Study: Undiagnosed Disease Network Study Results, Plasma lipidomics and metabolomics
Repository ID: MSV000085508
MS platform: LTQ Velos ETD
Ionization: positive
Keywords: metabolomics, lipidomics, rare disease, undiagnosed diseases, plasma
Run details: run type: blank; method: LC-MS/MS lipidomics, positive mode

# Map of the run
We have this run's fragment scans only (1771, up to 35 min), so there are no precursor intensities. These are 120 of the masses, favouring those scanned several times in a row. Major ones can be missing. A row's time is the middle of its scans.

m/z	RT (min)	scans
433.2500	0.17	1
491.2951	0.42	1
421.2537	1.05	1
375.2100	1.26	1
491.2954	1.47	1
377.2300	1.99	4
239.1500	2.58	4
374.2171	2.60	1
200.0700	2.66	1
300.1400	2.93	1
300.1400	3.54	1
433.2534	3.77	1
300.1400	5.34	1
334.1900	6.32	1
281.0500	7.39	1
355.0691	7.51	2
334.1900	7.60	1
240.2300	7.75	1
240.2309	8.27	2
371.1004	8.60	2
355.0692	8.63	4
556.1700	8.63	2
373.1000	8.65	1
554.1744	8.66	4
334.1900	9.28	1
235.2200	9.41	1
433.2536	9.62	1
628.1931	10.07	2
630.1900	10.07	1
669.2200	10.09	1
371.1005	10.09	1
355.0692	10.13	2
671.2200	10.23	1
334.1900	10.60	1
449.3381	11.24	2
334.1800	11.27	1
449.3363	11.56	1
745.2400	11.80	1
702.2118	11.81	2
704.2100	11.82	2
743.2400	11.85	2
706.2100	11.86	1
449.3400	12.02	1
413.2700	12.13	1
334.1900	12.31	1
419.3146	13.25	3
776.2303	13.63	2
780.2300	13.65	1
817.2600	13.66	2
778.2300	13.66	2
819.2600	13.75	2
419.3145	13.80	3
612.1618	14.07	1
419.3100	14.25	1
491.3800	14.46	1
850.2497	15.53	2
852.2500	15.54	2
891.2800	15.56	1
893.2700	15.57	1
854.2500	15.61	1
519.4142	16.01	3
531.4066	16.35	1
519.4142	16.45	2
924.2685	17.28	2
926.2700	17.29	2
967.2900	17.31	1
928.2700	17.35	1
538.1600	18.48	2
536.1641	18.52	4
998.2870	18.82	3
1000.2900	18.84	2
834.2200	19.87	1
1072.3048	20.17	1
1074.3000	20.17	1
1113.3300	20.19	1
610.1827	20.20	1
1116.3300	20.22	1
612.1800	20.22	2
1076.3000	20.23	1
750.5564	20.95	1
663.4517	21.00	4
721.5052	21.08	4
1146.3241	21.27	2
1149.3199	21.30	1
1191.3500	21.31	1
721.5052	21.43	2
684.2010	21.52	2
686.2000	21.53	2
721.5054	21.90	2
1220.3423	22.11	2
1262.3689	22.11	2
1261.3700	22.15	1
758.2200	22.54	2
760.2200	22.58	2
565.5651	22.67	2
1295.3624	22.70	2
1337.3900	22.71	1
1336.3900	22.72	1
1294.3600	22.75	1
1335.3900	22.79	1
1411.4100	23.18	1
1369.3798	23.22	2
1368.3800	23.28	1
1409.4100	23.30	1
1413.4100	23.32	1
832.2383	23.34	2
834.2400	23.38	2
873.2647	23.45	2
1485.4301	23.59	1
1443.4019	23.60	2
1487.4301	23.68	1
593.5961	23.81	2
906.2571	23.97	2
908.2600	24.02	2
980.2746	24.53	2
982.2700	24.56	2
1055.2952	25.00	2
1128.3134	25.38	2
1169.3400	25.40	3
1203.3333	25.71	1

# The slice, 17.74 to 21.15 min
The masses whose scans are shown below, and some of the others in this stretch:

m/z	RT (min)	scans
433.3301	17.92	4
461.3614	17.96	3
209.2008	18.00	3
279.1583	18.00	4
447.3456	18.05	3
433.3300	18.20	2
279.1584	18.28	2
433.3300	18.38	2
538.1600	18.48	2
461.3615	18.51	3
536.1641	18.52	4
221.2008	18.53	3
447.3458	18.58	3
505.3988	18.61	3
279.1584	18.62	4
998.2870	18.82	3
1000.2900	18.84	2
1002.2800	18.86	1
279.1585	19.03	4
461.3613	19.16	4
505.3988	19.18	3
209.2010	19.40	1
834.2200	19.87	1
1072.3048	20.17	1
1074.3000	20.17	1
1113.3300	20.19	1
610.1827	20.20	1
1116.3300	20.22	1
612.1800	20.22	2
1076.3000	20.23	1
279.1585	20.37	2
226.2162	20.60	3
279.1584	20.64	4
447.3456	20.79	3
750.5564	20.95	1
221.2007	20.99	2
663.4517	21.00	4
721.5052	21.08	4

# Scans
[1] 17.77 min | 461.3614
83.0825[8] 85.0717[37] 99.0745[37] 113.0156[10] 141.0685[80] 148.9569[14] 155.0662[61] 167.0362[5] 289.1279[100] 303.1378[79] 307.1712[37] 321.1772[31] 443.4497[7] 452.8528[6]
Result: Composition C29H49O4+; not identified further. A better scan would help confirm this. Much of the strong signal is not assigned to this ion.

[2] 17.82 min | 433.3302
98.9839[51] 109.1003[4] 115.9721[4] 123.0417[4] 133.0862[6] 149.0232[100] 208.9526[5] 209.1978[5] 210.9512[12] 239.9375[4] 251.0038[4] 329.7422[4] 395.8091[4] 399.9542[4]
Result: Tentative composition C27H45O4+.
Peak assignments: m/z 109.1003 C8H13+; m/z 149.0232 C8H5O3+
Candidates for C27H44O4 [M+H]+, with the chance of each: 2-O-decyl 1-O-nonyl benzene-1,2-dicarboxylate, CCCCCCCCCCOC(=O)c1ccccc1C(=O)OCCCCCCCCC, p=0.16; not listed, p=0.84

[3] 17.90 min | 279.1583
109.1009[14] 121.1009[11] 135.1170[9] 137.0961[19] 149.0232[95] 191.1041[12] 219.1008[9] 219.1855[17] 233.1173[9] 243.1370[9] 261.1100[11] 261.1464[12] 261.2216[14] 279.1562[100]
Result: Likely formula C16H22O4 ([M+H]+, ion C16H23O4+).
Peak assignments: m/z 109.1009 C8H13+; m/z 121.1009 C9H13+; m/z 135.1170 C10H15+; m/z 137.0961 C9H13O+; m/z 149.0232 C8H5O3+; m/z 219.1008 C13H15O3+ (loss of C3H8O); m/z 233.1173 C14H17O3+ (loss of C2H6O); m/z 243.1370 C16H19O2+ (loss of 2 H2O); m/z 279.1562 C16H23O4+ precursor
Candidates for C16H22O4 [M+H]+, with the chance of each: Dibutyl phthalate, CCCCOC(=O)c1ccccc1C(=O)OCCCC, p=0.16; Octyl hydrogen phthalate, CCCCCCCCOC(=O)c1ccccc1C(=O)O, p=0.05; MEHP, CCCCC(CC)COC(=O)c1ccccc1C(=O)O, p=0.04; not listed, p=0.75

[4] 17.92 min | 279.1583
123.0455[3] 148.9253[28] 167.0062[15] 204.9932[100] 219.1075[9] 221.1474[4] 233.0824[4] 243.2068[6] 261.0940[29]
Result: Composition C16H23O4+; not identified further. A better scan would help confirm this. Much of the strong signal is not assigned to this ion.

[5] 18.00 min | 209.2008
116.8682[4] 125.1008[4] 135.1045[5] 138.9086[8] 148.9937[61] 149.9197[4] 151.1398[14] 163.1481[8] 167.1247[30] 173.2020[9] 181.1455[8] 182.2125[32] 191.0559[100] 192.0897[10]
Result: Fragments with one fitting formula: 173.2020 C10H25N2+, 163.1481 C12H19+.

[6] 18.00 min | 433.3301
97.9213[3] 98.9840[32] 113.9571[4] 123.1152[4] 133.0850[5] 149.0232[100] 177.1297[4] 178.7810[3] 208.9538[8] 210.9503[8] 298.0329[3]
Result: Tentative composition C27H45O4+.
Peak assignments: m/z 149.0232 C8H5O3+
Candidates for C27H44O4 [M+H]+, with the chance of each: 2-O-decyl 1-O-nonyl benzene-1,2-dicarboxylate, CCCCCCCCCCOC(=O)c1ccccc1C(=O)OCCCCCCCCC, p=0.16; not listed, p=0.84

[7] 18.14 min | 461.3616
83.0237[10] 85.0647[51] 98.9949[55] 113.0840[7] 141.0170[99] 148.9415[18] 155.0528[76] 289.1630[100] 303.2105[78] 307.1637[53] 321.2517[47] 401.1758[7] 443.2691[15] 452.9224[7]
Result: Tentative composition C29H49O4+. Much of the strong signal is not assigned to this ion.

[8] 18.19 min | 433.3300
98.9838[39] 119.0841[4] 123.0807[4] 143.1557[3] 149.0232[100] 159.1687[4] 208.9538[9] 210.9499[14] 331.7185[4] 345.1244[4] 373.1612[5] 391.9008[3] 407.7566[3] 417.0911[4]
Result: Tentative composition C27H45O4+.
Peak assignments: m/z 123.0807 C8H11O+; m/z 149.0232 C8H5O3+
Candidates for C27H44O4 [M+H]+, with the chance of each: 2-O-decyl 1-O-nonyl benzene-1,2-dicarboxylate, CCCCCCCCCCOC(=O)c1ccccc1C(=O)OCCCCCCCCC, p=0.16; not listed, p=0.84

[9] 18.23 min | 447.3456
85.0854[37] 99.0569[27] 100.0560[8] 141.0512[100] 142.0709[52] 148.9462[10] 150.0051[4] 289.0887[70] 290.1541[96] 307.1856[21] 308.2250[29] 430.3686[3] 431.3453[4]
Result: Tentative composition C28H47O4+. A better scan would help confirm this. Much of the strong signal is not assigned to this ion.

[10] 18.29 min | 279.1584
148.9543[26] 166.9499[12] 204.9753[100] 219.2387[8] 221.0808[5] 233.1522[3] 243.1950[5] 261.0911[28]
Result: Composition C16H23O4+; not identified further. A better scan would help confirm this. Much of the strong signal is not assigned to this ion.

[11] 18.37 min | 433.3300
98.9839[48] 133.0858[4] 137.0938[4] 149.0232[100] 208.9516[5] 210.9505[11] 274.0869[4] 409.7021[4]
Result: Tentative composition C27H45O4+.
Peak assignments: m/z 149.0232 C8H5O3+
Candidates for C27H44O4 [M+H]+, with the chance of each: 2-O-decyl 1-O-nonyl benzene-1,2-dicarboxylate, CCCCCCCCCCOC(=O)c1ccccc1C(=O)OCCCCCCCCC, p=0.16; not listed, p=0.84

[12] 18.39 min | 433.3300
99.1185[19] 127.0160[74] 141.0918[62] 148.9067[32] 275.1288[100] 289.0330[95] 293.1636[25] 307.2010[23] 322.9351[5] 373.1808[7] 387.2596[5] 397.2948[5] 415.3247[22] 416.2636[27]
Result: Tentative composition C27H45O4+. Much of the strong signal is not assigned to this ion.

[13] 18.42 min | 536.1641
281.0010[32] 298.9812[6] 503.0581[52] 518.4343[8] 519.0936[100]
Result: Reads as siloxane background ion. A better scan would help confirm this.

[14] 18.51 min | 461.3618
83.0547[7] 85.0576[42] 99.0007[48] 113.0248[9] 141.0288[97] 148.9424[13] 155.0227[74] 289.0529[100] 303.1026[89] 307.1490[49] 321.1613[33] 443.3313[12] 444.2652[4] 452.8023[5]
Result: Tentative composition C29H49O4+. A better scan would help confirm this. Much of the strong signal is not assigned to this ion.

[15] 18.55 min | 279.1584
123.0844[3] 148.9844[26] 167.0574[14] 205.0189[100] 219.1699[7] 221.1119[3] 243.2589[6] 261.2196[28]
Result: Composition C16H23O4+; not identified further. A better scan would help confirm this. Much of the strong signal is not assigned to this ion.

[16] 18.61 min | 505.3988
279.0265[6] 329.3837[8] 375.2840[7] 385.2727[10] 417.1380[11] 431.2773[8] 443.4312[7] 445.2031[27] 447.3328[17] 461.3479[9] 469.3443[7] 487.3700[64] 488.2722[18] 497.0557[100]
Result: Reads as siloxane background ion. A better scan would help confirm this.

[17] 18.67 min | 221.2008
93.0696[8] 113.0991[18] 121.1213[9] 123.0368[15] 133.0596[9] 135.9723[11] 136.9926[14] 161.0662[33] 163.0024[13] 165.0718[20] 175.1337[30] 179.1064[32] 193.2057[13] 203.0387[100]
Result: Precursor loses CO to 193.2057. Fragments with one fitting formula: 93.0696 C7H9+.

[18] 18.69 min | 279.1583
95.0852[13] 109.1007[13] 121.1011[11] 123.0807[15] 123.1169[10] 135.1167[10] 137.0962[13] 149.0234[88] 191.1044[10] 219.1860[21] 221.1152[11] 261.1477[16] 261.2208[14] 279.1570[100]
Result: Likely formula C16H22O4 ([M+H]+, ion C16H23O4+).
Peak assignments: m/z 95.0852 C7H11+; m/z 109.1007 C8H13+; m/z 121.1011 C9H13+; m/z 123.0807 C8H11O+; m/z 123.1169 C9H15+; m/z 135.1167 C10H15+; m/z 137.0962 C9H13O+; m/z 149.0234 C8H5O3+; m/z 261.1477 C16H21O3+ (loss of H2O); m/z 279.1570 C16H23O4+ precursor
Candidates for C16H22O4 [M+H]+, with the chance of each: Dibutyl phthalate, CCCCOC(=O)c1ccccc1C(=O)OCCCC, p=0.17; Octyl hydrogen phthalate, CCCCCCCCOC(=O)c1ccccc1C(=O)O, p=0.05; not listed, p=0.78

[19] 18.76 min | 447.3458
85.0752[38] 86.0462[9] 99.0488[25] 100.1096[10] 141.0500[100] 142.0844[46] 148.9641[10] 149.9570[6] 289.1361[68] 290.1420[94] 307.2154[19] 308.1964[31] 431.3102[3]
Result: Tentative composition C28H47O4+. A better scan would help confirm this. Much of the strong signal is not assigned to this ion.

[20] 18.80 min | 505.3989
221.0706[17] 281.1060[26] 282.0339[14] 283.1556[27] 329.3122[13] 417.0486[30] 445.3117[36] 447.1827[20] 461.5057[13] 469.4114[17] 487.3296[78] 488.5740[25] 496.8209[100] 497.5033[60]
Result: Reads as siloxane background ion. A better scan would help confirm this.

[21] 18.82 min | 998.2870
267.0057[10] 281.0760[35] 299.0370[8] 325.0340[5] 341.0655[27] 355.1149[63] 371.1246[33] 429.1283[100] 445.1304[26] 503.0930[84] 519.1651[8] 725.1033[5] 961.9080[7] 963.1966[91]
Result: Reads as siloxane background ion. A better scan would help confirm this.

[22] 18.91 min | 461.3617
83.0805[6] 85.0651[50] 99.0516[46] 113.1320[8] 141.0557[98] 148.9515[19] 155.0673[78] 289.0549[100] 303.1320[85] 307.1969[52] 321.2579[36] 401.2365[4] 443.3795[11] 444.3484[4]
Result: Composition C29H49O4+; not identified further. A better scan would help confirm this. Much of the strong signal is not assigned to this ion.

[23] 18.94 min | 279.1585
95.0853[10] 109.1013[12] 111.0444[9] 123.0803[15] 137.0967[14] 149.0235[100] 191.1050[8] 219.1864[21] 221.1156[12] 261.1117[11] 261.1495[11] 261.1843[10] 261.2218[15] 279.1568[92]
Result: Likely formula C16H22O4 ([M+H]+, ion C16H23O4+).
Peak assignments: m/z 95.0853 C7H11+; m/z 109.1013 C8H13+; m/z 111.0444 C6H7O2+; m/z 123.0803 C8H11O+; m/z 137.0967 C9H13O+; m/z 149.0235 C8H5O3+; m/z 221.1156 C13H17O3+ (loss of C3H6O); m/z 261.1495 C16H21O3+ (loss of H2O); m/z 279.1568 C16H23O4+ precursor
Candidates for C16H22O4 [M+H]+, with the chance of each: Dibutyl phthalate, CCCCOC(=O)c1ccccc1C(=O)OCCCC, p=0.16; Octyl hydrogen phthalate, CCCCCCCCOC(=O)c1ccccc1C(=O)O, p=0.09; MEHP, CCCCC(CC)COC(=O)c1ccccc1C(=O)O, p=0.04; Diisobutyl phthalate, CC(C)COC(=O)c1ccccc1C(=O)OCC(C)C, p=0.03; not listed, p=0.68

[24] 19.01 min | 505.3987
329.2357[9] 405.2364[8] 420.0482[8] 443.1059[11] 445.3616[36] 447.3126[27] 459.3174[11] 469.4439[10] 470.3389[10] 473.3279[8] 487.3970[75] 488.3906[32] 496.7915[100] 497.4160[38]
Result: Tentative composition C30H53N2O4+. Much of the strong signal is not assigned to this ion.

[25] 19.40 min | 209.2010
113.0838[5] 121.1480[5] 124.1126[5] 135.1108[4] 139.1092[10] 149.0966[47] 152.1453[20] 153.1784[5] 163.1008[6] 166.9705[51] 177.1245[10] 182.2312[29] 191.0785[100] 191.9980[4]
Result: Fragments with one fitting formula: 124.1126 C8H14N+.

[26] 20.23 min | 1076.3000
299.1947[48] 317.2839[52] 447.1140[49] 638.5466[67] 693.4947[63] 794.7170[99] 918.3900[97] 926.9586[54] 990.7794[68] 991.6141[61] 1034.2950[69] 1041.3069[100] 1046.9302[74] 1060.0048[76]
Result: Precursor loses C2H2O to 1034.2950.

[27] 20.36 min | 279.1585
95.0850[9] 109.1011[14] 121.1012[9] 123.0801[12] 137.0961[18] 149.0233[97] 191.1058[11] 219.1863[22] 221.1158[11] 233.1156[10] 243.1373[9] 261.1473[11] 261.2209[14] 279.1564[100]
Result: Likely formula C16H22O4 ([M+H]+, ion C16H23O4+).
Peak assignments: m/z 95.0850 C7H11+; m/z 109.1011 C8H13+; m/z 121.1012 C9H13+; m/z 123.0801 C8H11O+; m/z 137.0961 C9H13O+; m/z 149.0233 C8H5O3+; m/z 191.1058 C12H15O2+ (loss of C4H8O2); m/z 221.1158 C13H17O3+ (loss of C3H6O); m/z 233.1156 C14H17O3+ (loss of C2H6O); m/z 243.1373 C16H19O2+ (loss of 2 H2O); m/z 261.1473 C16H21O3+ (loss of H2O); m/z 279.1564 C16H23O4+ precursor

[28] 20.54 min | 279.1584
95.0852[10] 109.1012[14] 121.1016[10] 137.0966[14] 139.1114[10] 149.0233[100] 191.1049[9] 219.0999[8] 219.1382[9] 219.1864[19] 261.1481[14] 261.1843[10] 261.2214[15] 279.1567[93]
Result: Likely formula C16H22O4 ([M+H]+, ion C16H23O4+). Class: Benzene and substituted derivatives.
Peak assignments: m/z 95.0852 C7H11+; m/z 109.1012 C8H13+; m/z 121.1016 C9H13+; m/z 137.0966 C9H13O+; m/z 139.1114 C9H15O+; m/z 149.0233 C8H5O3+; m/z 219.0999 C13H15O3+ (loss of C3H8O); m/z 219.1382 C14H19O2+ (loss of C2H4O2); m/z 261.1481 C16H21O3+ (loss of H2O); m/z 279.1567 C16H23O4+ precursor

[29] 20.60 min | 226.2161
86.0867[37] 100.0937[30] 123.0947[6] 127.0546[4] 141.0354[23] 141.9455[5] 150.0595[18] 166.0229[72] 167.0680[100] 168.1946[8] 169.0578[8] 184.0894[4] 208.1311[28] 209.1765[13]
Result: Tentative composition C14H28NO+. A better scan would help confirm this. Much of the strong signal is not assigned to this ion.

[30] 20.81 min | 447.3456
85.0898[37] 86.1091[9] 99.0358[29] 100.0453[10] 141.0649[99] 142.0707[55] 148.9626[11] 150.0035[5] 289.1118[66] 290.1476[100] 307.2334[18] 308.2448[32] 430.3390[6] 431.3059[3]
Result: Tentative composition C28H47O4+. A better scan would help confirm this. Much of the strong signal is not assigned to this ion.

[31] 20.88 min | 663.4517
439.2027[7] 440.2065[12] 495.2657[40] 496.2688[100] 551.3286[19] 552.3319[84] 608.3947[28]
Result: [M+H]+ of C42H63O4P, probably Tris(2,4-di-tert-butylphenyl)phosphate, CC(C)(C)c1ccc(OP(=O)(Oc2ccc(C(C)(C)C)cc2C(C)(C)C)Oc2ccc(C(C)(C)C)cc2C(C)(C)C)c(C(C)(C)C)c1. Class: Organic phosphoric acids and derivatives.
Peak assignments: m/z 439.2027 C26H32O4P+; m/z 495.2657 C30H40O4P+; m/z 551.3286 C34H48O4P+; m/z 552.3319 C34H49O4P+•; m/z 608.3947 C38H57O4P+•
Candidates for C42H63O4P [M+H]+, with the chance of each: Tris(2,4-di-tert-butylphenyl)phosphate, CC(C)(C)c1ccc(OP(=O)(Oc2ccc(C(C)(C)C)cc2C(C)(C)C)Oc2ccc(C(C)(C)C)cc2C(C)(C)C)c(C(C)(C)C)c1, p=0.82; not listed, p=0.18

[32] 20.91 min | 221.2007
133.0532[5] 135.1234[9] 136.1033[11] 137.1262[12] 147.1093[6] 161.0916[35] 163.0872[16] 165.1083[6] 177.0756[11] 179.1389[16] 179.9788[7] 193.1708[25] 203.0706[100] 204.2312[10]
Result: Precursor loses C2H4 to 193.1708.

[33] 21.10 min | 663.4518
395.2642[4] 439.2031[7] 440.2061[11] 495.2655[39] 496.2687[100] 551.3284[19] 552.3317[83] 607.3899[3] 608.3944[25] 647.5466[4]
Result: [M+H]+ of C42H63O4P, probably Tris(2,4-di-tert-butylphenyl)phosphate, CC(C)(C)c1ccc(OP(=O)(Oc2ccc(C(C)(C)C)cc2C(C)(C)C)Oc2ccc(C(C)(C)C)cc2C(C)(C)C)c(C(C)(C)C)c1.

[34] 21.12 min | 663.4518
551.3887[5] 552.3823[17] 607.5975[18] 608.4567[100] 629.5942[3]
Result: Composition C42H64O4P+; not identified further. A better scan would help confirm this. Much of the strong signal is not assigned to this ion.

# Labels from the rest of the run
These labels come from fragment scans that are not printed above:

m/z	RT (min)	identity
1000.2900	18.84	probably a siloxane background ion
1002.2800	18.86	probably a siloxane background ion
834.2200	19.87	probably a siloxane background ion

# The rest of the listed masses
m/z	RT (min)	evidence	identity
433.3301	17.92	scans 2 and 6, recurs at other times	tentatively C27H45O4+ (perhaps background, or a peak's tail)
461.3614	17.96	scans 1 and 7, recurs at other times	probably C29H49O4+ (the spectrum may be mixed) (perhaps background, or a peak's tail)
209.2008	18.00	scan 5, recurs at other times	no label (perhaps background, or a peak's tail)
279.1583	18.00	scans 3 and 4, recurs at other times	probably C16H22O4 [M+H]+ (perhaps background, or a peak's tail)
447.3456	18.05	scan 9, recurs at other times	tentatively C28H47O4+ (the spectrum may be mixed) (perhaps background, or a peak's tail)
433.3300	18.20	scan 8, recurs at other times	tentatively C27H45O4+ (perhaps background, or a peak's tail)
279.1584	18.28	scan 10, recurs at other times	probably C16H23O4+ (the spectrum may be mixed) (perhaps background, or a peak's tail)
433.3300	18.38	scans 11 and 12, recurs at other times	tentatively C27H45O4+ (perhaps background, or a peak's tail)
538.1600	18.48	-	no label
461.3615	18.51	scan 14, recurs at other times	tentatively C29H49O4+ (the spectrum may be mixed) (perhaps background, or a peak's tail)
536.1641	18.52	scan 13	probably a siloxane background ion
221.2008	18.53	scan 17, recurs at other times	no label (perhaps background, or a peak's tail)
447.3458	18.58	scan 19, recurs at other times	tentatively C28H47O4+ (the spectrum may be mixed) (perhaps background, or a peak's tail)
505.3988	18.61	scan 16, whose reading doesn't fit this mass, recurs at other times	no label (perhaps background, or a peak's tail)
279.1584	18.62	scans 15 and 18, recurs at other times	probably C16H22O4 [M+H]+ (perhaps background, or a peak's tail)
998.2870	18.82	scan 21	probably a siloxane background ion
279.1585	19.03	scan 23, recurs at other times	probably C16H22O4 [M+H]+ (perhaps background, or a peak's tail)
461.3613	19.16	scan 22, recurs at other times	probably C29H49O4+ (the spectrum may be mixed) (perhaps background, or a peak's tail)
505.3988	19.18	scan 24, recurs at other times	tentatively C30H53N2O4+ (the spectrum may be mixed) (perhaps background, or a peak's tail)
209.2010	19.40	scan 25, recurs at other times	no label (perhaps background, or a peak's tail)
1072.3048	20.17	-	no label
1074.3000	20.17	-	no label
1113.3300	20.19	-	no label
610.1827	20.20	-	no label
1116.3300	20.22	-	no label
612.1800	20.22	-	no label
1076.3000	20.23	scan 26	no label
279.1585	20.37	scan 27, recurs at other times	probably C16H22O4 [M+H]+ (perhaps background, or a peak's tail)
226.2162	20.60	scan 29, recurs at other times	tentatively C14H28NO+ (the spectrum may be mixed) (perhaps background, or a peak's tail)
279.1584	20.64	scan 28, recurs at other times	probably C16H22O4 [M+H]+ (perhaps background, or a peak's tail)
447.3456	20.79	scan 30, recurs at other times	tentatively C28H47O4+ (the spectrum may be mixed) (perhaps background, or a peak's tail)
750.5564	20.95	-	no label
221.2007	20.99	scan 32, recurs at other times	no label (perhaps background, or a peak's tail)
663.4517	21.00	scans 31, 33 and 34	likely Tris(2,4-di-tert-butylphenyl)phosphate, C42H63O4P [M+H]+, usually a lab contaminant
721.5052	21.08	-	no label